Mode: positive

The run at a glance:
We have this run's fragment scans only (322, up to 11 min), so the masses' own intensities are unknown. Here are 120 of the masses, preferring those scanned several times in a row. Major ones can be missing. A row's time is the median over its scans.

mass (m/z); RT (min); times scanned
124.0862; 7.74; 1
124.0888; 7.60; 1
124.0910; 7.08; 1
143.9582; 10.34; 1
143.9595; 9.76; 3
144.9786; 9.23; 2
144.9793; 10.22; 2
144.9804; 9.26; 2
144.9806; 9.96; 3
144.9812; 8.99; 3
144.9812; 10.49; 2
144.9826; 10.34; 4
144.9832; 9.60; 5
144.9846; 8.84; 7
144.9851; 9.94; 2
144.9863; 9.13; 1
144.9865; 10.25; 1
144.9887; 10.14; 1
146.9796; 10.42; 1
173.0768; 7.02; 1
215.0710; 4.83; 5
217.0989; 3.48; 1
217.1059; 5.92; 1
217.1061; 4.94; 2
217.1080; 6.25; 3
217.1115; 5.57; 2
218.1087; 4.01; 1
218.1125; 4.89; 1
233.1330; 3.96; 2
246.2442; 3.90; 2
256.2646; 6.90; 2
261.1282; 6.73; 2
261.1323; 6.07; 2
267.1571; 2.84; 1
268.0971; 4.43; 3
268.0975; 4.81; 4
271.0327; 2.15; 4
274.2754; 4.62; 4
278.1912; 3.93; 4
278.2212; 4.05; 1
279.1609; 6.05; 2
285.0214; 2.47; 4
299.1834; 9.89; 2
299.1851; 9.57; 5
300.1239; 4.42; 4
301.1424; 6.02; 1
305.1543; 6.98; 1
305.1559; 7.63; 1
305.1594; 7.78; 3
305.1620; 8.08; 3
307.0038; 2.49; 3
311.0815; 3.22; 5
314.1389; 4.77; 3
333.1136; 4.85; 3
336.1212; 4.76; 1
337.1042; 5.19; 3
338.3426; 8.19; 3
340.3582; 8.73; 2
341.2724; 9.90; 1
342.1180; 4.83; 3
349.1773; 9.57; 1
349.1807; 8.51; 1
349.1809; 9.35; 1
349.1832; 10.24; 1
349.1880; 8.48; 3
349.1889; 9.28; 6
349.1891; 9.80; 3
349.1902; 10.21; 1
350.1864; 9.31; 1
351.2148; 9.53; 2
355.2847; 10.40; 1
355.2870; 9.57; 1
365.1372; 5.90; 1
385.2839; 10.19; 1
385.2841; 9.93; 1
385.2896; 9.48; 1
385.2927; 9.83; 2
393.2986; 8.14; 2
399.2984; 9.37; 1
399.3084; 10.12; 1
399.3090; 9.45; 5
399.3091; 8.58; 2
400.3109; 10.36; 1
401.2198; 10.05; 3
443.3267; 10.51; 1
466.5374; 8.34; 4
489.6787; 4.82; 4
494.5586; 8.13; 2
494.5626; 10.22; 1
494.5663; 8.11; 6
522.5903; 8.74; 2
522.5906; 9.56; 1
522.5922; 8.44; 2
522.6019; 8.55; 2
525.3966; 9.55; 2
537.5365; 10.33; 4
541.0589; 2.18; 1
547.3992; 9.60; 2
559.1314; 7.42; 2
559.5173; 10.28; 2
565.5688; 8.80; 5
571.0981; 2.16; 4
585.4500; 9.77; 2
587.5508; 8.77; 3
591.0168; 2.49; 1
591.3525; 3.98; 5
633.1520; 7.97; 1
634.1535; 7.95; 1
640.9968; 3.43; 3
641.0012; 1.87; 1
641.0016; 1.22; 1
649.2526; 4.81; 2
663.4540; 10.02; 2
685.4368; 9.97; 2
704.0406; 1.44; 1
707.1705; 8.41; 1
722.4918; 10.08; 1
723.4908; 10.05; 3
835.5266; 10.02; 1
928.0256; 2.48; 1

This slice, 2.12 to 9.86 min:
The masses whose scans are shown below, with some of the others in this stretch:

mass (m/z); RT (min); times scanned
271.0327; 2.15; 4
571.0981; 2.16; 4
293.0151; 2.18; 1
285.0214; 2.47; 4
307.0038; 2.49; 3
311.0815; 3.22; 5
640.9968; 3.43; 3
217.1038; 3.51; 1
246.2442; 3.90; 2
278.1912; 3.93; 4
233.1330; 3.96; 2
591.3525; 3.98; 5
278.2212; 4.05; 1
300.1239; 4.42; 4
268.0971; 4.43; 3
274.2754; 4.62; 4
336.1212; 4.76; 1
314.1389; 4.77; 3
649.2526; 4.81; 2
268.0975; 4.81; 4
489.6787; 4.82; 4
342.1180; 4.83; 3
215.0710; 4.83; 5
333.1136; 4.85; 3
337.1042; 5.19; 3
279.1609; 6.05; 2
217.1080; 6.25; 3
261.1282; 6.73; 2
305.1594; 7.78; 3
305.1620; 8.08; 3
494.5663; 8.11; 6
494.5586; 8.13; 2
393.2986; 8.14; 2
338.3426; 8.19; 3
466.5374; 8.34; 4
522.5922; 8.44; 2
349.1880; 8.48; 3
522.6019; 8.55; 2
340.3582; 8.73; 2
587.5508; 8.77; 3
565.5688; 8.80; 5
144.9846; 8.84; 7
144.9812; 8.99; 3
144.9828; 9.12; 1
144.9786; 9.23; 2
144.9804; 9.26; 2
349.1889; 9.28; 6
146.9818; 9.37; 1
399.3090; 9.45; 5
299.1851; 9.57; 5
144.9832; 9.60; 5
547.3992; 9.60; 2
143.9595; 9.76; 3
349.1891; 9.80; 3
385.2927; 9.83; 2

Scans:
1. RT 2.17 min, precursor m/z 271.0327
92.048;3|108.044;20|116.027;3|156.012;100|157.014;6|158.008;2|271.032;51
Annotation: [M+H]+, C9H10N4O2S2, c1cc(N)ccc1S(=O)(=O)Nc1nnc(C)s1, sulfamethizole [level 2] Stereochemistry is not determined. Compound class: Benzenoids / Benzene and substituted derivatives.
Fragment ions:
271.032: C9H11N4O2S2+ precursor
158.008: C6H8NS2+
156.012: C6H6NO2S+ (*S(=O)(=O)c1ccc(N)cc1)
116.027: C3H6N3S+
108.044: C6H6NO+

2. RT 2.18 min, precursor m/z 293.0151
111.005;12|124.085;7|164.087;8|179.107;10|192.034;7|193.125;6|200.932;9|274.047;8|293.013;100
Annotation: Appears at about the same time as scan 1, and together they fit one molecule, C9H10N4O2S2, as [M+H]+ there and [M+Na]+ here. So this ion is probably C9H10N4NaO2S2+.

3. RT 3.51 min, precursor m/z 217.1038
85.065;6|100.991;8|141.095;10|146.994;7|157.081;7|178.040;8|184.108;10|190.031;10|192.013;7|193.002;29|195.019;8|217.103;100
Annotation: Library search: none. No confident formula. Mass differences fit C2H4O2 to 157.081.

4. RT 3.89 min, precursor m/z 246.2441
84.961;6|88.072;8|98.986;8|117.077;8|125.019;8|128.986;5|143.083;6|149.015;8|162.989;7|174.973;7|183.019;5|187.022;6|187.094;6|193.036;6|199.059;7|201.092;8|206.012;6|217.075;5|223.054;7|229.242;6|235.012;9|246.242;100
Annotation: Best ion formula, uncertain: C14H32NO2+. A better scan would help confirm this.

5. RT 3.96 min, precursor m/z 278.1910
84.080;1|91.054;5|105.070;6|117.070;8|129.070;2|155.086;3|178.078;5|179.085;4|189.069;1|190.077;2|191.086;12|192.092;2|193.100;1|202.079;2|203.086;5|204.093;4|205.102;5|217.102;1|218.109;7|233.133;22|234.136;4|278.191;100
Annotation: Ion formula C20H24N+; adduct and structure open. (p = 1.00). Likely class: Dibenzocycloheptenes.
Fragment ions:
278.191: C20H24N+ precursor
218.109: C17H14+•
205.102: C16H13+ (loss of C4H11N)
204.093: C16H12+•
193.100: C15H13+ (loss of C5H11N)
191.086: C15H11+ (loss of C5H13N)
179.085: C14H11+ (loss of C6H13N)
178.078: C14H10+•
155.086: C12H11+
129.070: C10H9+
117.070: C9H9+
105.070: C8H9+
91.054: C7H7+
84.080: C5H10N+

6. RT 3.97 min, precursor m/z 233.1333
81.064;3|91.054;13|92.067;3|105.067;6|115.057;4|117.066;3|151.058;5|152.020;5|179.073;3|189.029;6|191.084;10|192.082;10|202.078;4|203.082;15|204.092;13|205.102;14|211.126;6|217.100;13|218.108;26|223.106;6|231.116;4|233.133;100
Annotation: Ion formula C18H17+; adduct and structure open. A better scan would help confirm this.

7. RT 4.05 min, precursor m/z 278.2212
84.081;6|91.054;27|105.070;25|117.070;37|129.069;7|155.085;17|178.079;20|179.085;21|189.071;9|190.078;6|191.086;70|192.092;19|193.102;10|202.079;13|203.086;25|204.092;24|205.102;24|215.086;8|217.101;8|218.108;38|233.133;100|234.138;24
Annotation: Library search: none. No confident formula.

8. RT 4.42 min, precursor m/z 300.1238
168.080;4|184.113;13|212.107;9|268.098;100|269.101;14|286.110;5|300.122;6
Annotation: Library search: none. Candidate ion formulas, none certain: C17H18NO4+ 0.48. Mass differences fit CH4O to 268.098.

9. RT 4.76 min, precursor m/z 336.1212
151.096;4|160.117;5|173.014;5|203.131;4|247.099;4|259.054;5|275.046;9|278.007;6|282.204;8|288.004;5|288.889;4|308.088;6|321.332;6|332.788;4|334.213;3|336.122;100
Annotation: Ion formula C18H19NNaO4+; adduct and structure open. This ion alone may not settle the call.

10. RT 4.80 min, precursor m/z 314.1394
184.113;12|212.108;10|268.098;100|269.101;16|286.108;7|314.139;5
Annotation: [M+H]+ of C18H19NO4, probably Coumarin 314, CCOC(=O)c1cc2cc3c4c(c2oc1=O)CCCN4CCC3. (p = 0.89). Likely class: Coumarins and derivatives.
Fragment ions:
314.139: C18H20NO4+ precursor
286.108: C16H16NO4+ (loss of C2H4)
268.098: C16H14NO3+ (loss of C2H6O)
184.113: C13H14N+
Ranked candidates for C18H19NO4 [M+H]+:
89% Coumarin 314, CCOC(=O)c1cc2cc3c4c(c2oc1=O)CCCN4CCC3
11% something else

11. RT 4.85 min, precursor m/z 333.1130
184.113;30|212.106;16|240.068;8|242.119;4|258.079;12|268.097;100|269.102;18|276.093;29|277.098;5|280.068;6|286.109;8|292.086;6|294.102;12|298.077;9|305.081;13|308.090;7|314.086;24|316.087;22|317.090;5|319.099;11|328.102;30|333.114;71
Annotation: Likely metal adduct ion. (p = 0.62)

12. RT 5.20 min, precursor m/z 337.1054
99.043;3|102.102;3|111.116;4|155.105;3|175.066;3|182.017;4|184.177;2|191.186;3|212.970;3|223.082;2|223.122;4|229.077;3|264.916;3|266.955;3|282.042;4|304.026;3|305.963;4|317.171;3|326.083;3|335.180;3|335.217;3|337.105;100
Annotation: Best ion formula, uncertain: C18H18NaO5+. A better scan would help confirm this.

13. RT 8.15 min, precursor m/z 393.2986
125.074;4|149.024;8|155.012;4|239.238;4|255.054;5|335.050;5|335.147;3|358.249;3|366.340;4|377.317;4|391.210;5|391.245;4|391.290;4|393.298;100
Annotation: Best ion formula, uncertain: C22H42NaO4+. A better scan would help confirm this.

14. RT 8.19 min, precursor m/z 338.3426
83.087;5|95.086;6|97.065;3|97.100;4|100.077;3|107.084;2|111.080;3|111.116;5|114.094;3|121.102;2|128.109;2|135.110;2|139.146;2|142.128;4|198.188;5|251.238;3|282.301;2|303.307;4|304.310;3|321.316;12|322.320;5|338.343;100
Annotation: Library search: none. No confident formula. Mass differences fit NH3 to 321.316.

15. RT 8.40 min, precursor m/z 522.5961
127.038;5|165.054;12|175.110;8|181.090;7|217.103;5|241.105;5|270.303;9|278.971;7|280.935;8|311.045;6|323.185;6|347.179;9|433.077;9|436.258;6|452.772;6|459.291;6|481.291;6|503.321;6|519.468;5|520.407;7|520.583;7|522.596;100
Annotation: Best ion formula, uncertain: C36H76N+. A better scan would help confirm this.

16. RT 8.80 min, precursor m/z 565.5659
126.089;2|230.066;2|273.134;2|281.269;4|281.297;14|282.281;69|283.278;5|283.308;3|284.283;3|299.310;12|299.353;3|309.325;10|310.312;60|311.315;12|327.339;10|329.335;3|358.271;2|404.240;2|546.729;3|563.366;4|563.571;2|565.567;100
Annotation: Ion formula C36H73N2O2+; adduct and structure open. A better scan would help confirm this.

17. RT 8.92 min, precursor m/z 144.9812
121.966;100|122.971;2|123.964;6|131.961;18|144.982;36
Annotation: Likely inorganic or metal-containing ion. (p = 0.80)

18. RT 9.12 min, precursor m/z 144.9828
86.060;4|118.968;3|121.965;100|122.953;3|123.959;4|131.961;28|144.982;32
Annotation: Likely inorganic or metal-containing ion. (p = 0.80)

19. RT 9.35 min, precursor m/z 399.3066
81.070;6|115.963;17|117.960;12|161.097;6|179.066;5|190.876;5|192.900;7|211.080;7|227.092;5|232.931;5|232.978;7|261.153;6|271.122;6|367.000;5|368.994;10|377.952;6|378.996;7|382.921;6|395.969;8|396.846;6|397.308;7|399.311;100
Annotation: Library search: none. No confident formula.

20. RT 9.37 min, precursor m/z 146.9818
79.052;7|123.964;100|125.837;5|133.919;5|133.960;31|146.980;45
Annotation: Likely inorganic or metal-containing ion. A better scan would help confirm this. (p = 0.78)

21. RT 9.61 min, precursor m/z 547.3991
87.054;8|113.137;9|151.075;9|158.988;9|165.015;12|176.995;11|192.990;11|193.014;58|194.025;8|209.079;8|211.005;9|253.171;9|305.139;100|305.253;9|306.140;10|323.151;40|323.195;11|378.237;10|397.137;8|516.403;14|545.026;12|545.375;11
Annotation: Likely formula C33H54O6 ([M+H]+, ion C33H55O6+). (p = 0.81). Likely class: Benzene and substituted derivatives.
Fragment ions:
305.139: C17H21O5+
193.014: C9H5O5+
151.075: C9H11O2+

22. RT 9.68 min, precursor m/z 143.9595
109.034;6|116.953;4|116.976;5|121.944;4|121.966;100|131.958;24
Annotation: Likely inorganic or metal-containing ion. (p = 0.80)

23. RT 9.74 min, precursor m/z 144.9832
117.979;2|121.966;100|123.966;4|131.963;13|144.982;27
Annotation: Likely inorganic or metal-containing ion. (p = 0.80)

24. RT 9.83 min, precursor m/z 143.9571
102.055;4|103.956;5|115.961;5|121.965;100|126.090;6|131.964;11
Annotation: Likely inorganic or metal-containing ion. A better scan would help confirm this. (p = 0.77)

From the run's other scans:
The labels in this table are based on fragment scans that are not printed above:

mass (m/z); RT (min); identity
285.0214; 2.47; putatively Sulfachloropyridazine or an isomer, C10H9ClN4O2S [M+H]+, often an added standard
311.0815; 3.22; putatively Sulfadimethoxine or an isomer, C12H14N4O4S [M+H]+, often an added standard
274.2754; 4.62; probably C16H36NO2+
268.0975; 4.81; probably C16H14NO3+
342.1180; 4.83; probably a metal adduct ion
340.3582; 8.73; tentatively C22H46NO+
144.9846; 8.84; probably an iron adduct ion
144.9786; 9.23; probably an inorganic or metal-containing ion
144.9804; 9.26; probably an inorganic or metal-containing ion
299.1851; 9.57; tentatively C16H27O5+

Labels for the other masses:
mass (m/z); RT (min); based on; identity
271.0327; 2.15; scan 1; putatively sulfamethizole, C9H10N4O2S2 [M+H]+, often an added standard
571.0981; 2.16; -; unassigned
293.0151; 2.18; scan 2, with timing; probably [M+Na]+ of the molecule that gives 271.0327 (putatively sulfamethizole), often an added standard
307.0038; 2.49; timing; probably [M+Na]+ of the molecule that gives 285.0214 (putatively Sulfachloropyridazine or an isomer), often an added standard
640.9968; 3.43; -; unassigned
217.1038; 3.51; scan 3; unassigned
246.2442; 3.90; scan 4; tentatively C14H32NO2+
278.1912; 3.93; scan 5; C20H24N+
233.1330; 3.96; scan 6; probably C18H17+
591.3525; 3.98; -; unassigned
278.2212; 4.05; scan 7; unassigned
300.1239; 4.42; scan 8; unassigned
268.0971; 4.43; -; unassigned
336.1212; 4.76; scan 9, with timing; probably [M+Na]+ of the molecule that gives 314.1389 (likely Coumarin 314), usually a lab contaminant
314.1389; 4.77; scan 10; likely Coumarin 314, C18H19NO4 [M+H]+, usually a lab contaminant
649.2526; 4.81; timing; probably [2M+Na]+ of the molecule that gives 314.1389 (likely Coumarin 314), usually a lab contaminant
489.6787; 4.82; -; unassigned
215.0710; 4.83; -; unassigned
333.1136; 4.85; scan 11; probably a metal adduct ion
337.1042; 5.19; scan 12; tentatively C18H18NaO5+
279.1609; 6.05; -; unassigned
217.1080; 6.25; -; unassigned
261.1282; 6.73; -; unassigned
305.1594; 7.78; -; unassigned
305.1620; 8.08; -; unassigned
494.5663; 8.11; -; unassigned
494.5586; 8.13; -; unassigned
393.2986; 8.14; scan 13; tentatively C22H42NaO4+
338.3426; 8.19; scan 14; unassigned
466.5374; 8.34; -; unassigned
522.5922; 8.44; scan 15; tentatively C36H76N+
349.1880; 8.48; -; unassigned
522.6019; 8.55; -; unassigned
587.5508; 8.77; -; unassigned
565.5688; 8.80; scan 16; probably C36H73N2O2+
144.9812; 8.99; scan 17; probably an inorganic or metal-containing ion
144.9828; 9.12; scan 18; probably an inorganic or metal-containing ion
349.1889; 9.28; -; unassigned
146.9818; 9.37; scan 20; probably an inorganic or metal-containing ion
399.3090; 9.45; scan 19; unassigned
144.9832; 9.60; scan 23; probably an inorganic or metal-containing ion
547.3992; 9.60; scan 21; probably C33H54O6 [M+H]+
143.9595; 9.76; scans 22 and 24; probably an inorganic or metal-containing ion
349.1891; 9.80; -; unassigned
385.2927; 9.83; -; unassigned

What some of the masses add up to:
- At 2.15 min, 2 masses probably come from one molecule, putatively sulfamethizole (C9H10N4O2S2), often an added standard: 271.0327 [M+H]+ and 293.0151 [M+Na]+.
- At 2.47 min, 2 masses probably come from one molecule, putatively Sulfachloropyridazine or an isomer (C10H9ClN4O2S), often an added standard: 285.0214 [M+H]+ and 307.0038 [M+Na]+.
- At 4.77 min, 3 masses probably come from one molecule, likely Coumarin 314 (C18H19NO4), usually a lab contaminant: 314.1389 [M+H]+, 336.1212 [M+Na]+ and 649.2526 [2M+Na]+.